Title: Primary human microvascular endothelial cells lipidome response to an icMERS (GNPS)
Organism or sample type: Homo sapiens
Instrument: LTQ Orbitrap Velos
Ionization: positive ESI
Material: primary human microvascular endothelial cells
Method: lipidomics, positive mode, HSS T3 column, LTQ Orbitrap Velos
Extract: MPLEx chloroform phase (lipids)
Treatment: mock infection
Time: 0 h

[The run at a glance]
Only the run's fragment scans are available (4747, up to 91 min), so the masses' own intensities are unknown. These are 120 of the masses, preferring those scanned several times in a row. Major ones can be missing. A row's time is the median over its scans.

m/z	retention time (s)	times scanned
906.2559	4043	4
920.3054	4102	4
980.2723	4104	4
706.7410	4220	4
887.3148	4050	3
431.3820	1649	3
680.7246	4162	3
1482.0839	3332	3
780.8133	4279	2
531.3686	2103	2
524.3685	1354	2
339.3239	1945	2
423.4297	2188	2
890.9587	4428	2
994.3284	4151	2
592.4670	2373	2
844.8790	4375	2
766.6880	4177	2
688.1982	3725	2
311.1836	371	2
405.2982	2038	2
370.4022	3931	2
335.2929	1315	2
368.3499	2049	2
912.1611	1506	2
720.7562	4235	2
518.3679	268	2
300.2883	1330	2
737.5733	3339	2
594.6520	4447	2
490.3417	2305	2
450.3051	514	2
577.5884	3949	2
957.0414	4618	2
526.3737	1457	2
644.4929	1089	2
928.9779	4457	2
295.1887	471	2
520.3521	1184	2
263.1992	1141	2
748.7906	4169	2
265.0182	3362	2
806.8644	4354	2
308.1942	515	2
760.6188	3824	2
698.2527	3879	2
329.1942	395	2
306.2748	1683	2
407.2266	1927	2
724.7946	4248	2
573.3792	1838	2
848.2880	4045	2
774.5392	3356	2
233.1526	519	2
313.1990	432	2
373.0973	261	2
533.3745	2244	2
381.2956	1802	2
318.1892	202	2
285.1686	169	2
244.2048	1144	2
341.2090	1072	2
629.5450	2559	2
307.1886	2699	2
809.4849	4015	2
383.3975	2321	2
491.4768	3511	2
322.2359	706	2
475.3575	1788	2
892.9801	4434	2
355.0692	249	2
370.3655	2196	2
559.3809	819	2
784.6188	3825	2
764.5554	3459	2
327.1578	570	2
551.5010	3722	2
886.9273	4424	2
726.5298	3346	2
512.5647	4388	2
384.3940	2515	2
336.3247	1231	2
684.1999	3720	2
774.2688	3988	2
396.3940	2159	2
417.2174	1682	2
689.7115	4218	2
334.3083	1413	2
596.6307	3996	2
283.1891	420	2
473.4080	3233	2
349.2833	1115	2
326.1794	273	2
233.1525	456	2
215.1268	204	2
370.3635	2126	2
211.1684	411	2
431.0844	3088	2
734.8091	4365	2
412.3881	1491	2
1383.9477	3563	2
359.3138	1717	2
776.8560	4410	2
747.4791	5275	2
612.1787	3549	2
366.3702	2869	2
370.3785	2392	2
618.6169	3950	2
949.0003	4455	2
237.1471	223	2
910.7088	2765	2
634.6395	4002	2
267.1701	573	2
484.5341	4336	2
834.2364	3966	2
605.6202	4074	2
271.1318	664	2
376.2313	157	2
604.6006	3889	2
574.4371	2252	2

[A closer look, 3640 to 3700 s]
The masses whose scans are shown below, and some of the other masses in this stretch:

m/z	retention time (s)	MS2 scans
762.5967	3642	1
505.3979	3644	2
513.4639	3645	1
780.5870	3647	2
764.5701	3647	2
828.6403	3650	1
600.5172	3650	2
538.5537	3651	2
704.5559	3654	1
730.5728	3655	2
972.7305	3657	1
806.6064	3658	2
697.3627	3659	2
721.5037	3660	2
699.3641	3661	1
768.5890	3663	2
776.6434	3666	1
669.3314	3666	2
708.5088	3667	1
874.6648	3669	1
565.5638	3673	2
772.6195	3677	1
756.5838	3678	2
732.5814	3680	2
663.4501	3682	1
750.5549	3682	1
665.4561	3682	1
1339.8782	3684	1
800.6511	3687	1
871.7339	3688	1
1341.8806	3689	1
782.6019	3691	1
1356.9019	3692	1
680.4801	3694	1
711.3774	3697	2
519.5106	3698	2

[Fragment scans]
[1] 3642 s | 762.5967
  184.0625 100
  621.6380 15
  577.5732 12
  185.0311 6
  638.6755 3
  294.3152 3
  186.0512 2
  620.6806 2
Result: Tentative composition C42H85NO8P+. Some main peaks are unassigned, so the spectrum may be mixed.

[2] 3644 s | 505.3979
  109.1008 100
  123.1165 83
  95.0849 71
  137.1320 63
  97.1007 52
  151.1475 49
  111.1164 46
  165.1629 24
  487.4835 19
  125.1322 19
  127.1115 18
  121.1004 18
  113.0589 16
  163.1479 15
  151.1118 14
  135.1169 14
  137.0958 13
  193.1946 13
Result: Tentative formulas, best first: C30H53N2O4+, score 0.81; C28H58O5P+, score 0.08. Top candidate: [M+H]+ of C30H52N2O4. If C30H53N2O4+: assigned ions: 193.1946 C14H25+, 165.1629 C12H21+, 163.1479 C12H19+, 151.1475 C11H19+, 151.1118 C10H15O+, 137.1320 C10H17+, 137.0958 C9H13O+, 135.1169 C10H15+, 127.1115 C8H15O+, 125.1322 C9H17+, 123.1165 C9H15+, 121.1004 C9H13+, 113.0589 C6H9O2+, 111.1164 C8H15+, 109.1008 C8H13+, 97.1007 C7H13+, 95.0849 C7H11+. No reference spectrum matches.

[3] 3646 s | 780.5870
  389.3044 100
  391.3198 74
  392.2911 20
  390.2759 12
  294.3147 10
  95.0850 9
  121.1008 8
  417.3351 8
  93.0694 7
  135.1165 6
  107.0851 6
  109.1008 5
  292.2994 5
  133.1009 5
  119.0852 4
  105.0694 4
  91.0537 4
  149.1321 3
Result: Ion formula C45H83NO7P+; adduct and structure open.
Peak assignments: 417.3351: C27H45O3+ | 392.2911: C20H43NO4P+ | 391.3198: C25H43O3+ | 389.3044: C25H41O3+ | 294.3147: C20H40N+ | 292.2994: C20H38N+ | 135.1165: C10H15+ | 133.1009: C10H13+ | 121.1008: C9H13+ | 119.0852: C9H11+ | 109.1008: C8H13+ | 107.0851: C8H11+ | 95.0850: C7H11+ | 93.0694: C7H9+

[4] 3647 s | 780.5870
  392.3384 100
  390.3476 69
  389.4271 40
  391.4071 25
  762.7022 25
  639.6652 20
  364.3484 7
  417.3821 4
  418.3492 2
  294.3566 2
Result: Likely the lipid PE 40:3 (C45H84NO8P, [M+H-H2O]+).

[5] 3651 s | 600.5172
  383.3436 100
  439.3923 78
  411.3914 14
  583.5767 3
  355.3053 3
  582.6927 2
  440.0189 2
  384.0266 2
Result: Ion formula C35H70NO6+; adduct and structure open. This scan alone may not settle the call. Some main peaks are unassigned, so the spectrum may be mixed.

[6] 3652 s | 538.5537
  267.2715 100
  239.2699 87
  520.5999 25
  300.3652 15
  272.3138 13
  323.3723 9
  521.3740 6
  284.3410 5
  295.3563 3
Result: Ion formula C35H72NO2+; adduct and structure open. This scan alone may not settle the call. Some main peaks are unassigned, so the spectrum may be mixed.

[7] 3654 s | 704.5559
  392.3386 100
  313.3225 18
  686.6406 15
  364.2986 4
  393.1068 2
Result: Ion formula C39H79NO7P+; adduct and structure open. This scan alone may not settle the call.
Peak assignments: 364.2986: C26H38N+

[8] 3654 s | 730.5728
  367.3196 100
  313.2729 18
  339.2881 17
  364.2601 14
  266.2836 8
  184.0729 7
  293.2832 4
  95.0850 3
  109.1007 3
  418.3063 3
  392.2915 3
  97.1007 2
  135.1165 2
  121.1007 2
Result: Ion formula C41H81NO7P+; adduct and structure open. Class: Glycerophospholipids.
Peak assignments: 367.3196: C23H43O3+ | 364.2601: C18H39NO4P+ | 339.2881: C21H39O3+ | 313.2729: C19H37O3+ | 266.2836: C18H36N+ | 184.0729: C5H15NO4P+

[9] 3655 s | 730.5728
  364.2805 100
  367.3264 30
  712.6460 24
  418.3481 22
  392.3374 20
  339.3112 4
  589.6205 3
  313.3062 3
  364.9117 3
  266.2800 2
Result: Ion formula C41H81NO7P+; adduct and structure open. This scan alone may not settle the call.

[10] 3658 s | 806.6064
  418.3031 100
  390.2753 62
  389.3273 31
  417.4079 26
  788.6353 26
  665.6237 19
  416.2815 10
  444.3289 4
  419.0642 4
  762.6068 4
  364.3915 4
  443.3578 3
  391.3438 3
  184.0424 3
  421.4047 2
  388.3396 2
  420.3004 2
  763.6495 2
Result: Tentative composition C47H85NO7P+. Class: Glycerophospholipids. This scan alone may not settle the call.
Peak assignments: 665.6237: C46H81O2+ | 417.4079: C29H53O+ | 390.2753: C20H41NO4P+ | 389.3273: C25H43NO2+•

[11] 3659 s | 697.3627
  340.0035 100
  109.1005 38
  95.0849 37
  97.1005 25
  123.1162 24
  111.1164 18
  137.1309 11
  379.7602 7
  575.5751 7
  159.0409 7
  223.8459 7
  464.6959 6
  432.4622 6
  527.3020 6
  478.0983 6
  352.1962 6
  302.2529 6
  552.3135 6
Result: Small ions: 123.1162 C9H15+, 111.1164 C8H15+, 109.1005 C8H13+, 97.1005 C7H13+, 95.0849 C7H11+. Formula: undetermined. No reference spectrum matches.

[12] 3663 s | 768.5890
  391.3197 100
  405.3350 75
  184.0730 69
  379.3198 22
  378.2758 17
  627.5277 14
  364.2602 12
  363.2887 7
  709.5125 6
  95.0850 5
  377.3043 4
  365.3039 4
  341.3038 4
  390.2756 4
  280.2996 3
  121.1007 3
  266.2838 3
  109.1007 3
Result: Tentative composition C44H83NO7P+.
Peak assignments: 709.5125: C41H74O7P+ (loss of C3H9N) | 405.3350: C26H45O3+ | 391.3197: C25H43O3+ | 379.3198: C24H43O3+ | 378.2758: C19H41NO4P+ | 377.3043: C24H41O3+ | 365.3039: C23H41O3+ | 364.2602: C18H39NO4P+ | 363.2887: C23H39O3+ | 341.3038: C21H41O3+ | 184.0730: C5H15NO4P+ | 95.0850: C7H11+

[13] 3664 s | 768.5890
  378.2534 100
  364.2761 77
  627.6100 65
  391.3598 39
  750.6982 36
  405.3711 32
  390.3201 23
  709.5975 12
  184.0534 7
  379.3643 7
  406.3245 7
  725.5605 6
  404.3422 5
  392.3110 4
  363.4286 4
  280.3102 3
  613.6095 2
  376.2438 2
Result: Tentative composition C44H83NO7P+. This scan alone may not settle the call.
Peak assignments: 405.3711: C27H49O2+

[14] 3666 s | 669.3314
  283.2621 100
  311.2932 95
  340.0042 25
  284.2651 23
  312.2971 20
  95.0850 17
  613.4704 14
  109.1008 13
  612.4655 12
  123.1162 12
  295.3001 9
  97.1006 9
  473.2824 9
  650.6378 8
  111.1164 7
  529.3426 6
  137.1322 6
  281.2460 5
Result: Small ions: 137.1322 C10H17+, 123.1162 C9H15+, 111.1164 C8H15+, 109.1008 C8H13+, 97.1006 C7H13+, 95.0850 C7H11+. Formula: undetermined. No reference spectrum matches.

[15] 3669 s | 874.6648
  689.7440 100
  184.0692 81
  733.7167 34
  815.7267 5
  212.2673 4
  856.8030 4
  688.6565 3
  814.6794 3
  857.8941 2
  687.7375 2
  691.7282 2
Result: Tentative composition C52H93NO7P+.

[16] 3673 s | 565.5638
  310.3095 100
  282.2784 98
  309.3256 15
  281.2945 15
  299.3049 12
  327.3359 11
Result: [M+H]+ of C36H72N2O2; probably N-[2-(hexadecanoylamino)ethyl]octadecanamide, CCCCCCCCCCCCCCCCCC(=O)NCCNC(=O)CCCCCCCCCCCCCCC or a near isomer.
Peak assignments: 327.3359: C20H43N2O+ | 310.3095: C20H40NO+ | 309.3256: C20H41N2+ | 299.3049: C18H39N2O+ | 282.2784: C18H36NO+ | 281.2945: C18H37N2+

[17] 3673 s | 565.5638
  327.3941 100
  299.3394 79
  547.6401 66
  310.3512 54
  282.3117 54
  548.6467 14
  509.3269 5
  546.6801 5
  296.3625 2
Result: Ion formula C36H73N2O2+; adduct and structure open. This scan alone may not settle the call.

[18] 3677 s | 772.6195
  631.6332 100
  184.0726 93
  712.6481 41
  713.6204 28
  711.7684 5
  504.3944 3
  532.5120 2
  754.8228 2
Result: ether phosphatidylcholine; PC O-36:2; C44H86NO7P; [M+H]+. Only the total of carbons and double bonds is known.
Peak assignments: 713.6204: C43H86O5P+ (loss of CHNO2) | 184.0726: C5H15NO4P+

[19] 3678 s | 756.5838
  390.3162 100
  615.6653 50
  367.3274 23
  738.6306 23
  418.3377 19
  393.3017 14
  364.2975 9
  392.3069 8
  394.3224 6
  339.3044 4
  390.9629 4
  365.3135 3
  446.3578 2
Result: Tentative composition C43H83NO7P+. This scan alone may not settle the call.

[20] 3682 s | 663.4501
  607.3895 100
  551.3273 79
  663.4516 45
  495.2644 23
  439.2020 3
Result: [M+H]+ of C42H63O4P, probably Tris(2,4-di-tert-butylphenyl)phosphate, CC(C)(C)c1ccc(OP(=O)(Oc2ccc(C(C)(C)C)cc2C(C)(C)C)Oc2ccc(C(C)(C)C)cc2C(C)(C)C)c(C(C)(C)C)c1. Class: Organic phosphoric acids and derivatives.
Peak assignments: 663.4516: C42H64O4P+ (precursor) | 607.3895: C38H56O4P+ (loss of C4H8) | 551.3273: C34H48O4P+ | 495.2644: C30H40O4P+
Structure candidates for C42H63O4P [M+H]+, most likely first: Tris(2,4-di-tert-butylphenyl)phosphate, CC(C)(C)c1ccc(OP(=O)(Oc2ccc(C(C)(C)C)cc2C(C)(C)C)Oc2ccc(C(C)(C)C)cc2C(C)(C)C)c(C(C)(C)C)c1 (0.78) | none of these (0.22)

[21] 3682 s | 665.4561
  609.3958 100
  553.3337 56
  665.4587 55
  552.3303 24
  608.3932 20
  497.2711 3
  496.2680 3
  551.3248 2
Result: Tentative composition C42H64O4P+. What was isolated is the M+2 isotope of that ion.

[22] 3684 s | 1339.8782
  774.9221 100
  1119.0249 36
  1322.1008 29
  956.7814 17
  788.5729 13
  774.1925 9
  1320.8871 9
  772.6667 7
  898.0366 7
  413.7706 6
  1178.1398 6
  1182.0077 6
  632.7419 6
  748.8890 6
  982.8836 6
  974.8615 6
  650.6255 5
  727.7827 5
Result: Tentative composition C68H127N2O23+. Another ion of the same compound would help confirm this. Some main peaks are unassigned, so the spectrum may be mixed.

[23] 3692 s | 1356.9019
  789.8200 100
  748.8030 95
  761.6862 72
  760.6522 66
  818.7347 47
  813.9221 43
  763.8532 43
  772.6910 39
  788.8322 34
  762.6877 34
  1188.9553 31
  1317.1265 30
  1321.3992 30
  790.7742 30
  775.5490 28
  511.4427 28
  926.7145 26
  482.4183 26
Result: Tentative composition C68H130N3O23+. Another ion of the same compound would help confirm this. Some main peaks are unassigned, so the spectrum may be mixed.

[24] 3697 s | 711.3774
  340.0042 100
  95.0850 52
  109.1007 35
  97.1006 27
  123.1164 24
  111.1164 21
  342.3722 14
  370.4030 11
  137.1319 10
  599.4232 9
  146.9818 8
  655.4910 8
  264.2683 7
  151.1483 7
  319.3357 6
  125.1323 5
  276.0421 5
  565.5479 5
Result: Small ions: 151.1483 C11H19+, 137.1319 C10H17+, 125.1323 C9H17+, 123.1164 C9H15+, 111.1164 C8H15+, 109.1007 C8H13+, 97.1006 C7H13+, 95.0850 C7H11+. Formula: undetermined. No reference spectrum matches.

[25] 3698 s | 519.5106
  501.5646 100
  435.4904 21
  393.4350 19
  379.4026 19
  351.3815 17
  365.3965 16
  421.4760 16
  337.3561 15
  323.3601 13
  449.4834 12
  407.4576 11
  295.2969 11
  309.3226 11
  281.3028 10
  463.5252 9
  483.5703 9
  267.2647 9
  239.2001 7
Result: Tentative composition C35H67O2+. This scan alone may not settle the call. Some main peaks are unassigned, so the spectrum may be mixed.

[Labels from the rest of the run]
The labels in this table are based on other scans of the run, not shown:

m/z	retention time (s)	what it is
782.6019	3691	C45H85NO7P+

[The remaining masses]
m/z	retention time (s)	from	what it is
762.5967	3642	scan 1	tentatively C42H85NO8P+ (the spectrum may be mixed)
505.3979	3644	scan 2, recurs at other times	unlabelled (perhaps background, or a peak's tail)
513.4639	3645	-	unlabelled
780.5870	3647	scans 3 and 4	likely PE 40:3, C45H84NO8P [M+H-H2O]+
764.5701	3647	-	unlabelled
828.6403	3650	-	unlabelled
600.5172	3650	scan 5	probably C35H70NO6+ (the spectrum may be mixed)
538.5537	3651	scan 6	probably C35H72NO2+ (the spectrum may be mixed)
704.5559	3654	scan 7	probably C39H79NO7P+
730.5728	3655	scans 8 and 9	C41H81NO7P+
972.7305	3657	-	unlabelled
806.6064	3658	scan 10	tentatively C47H85NO7P+
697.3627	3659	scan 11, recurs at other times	unlabelled (perhaps background, or a peak's tail)
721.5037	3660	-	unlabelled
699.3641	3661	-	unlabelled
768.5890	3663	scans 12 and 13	tentatively C44H83NO7P+
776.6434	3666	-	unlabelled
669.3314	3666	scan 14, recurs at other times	unlabelled (perhaps background, or a peak's tail)
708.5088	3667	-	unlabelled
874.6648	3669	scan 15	tentatively C52H93NO7P+
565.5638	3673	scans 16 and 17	likely N-[2-(hexadecanoylamino)ethyl]octadecanamide or an isomer, C36H72N2O2 [M+H]+, usually a lab contaminant
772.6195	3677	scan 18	PC O-36:2, C44H86NO7P [M+H]+
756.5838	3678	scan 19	tentatively C43H83NO7P+
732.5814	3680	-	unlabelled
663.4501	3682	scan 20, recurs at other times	likely Tris(2,4-di-tert-butylphenyl)phosphate, C42H63O4P [M+H]+, usually a lab contaminant (perhaps background, or a peak's tail)
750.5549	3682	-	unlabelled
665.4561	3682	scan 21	perhaps an isotope peak of C42H64O4P+
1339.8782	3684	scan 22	tentatively C68H127N2O23+ (the spectrum may be mixed)
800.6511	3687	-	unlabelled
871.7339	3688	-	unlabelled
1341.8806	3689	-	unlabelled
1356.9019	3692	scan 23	tentatively C68H130N3O23+ (the spectrum may be mixed)
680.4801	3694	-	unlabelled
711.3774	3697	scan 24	unlabelled
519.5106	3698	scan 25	tentatively C35H67O2+ (the spectrum may be mixed)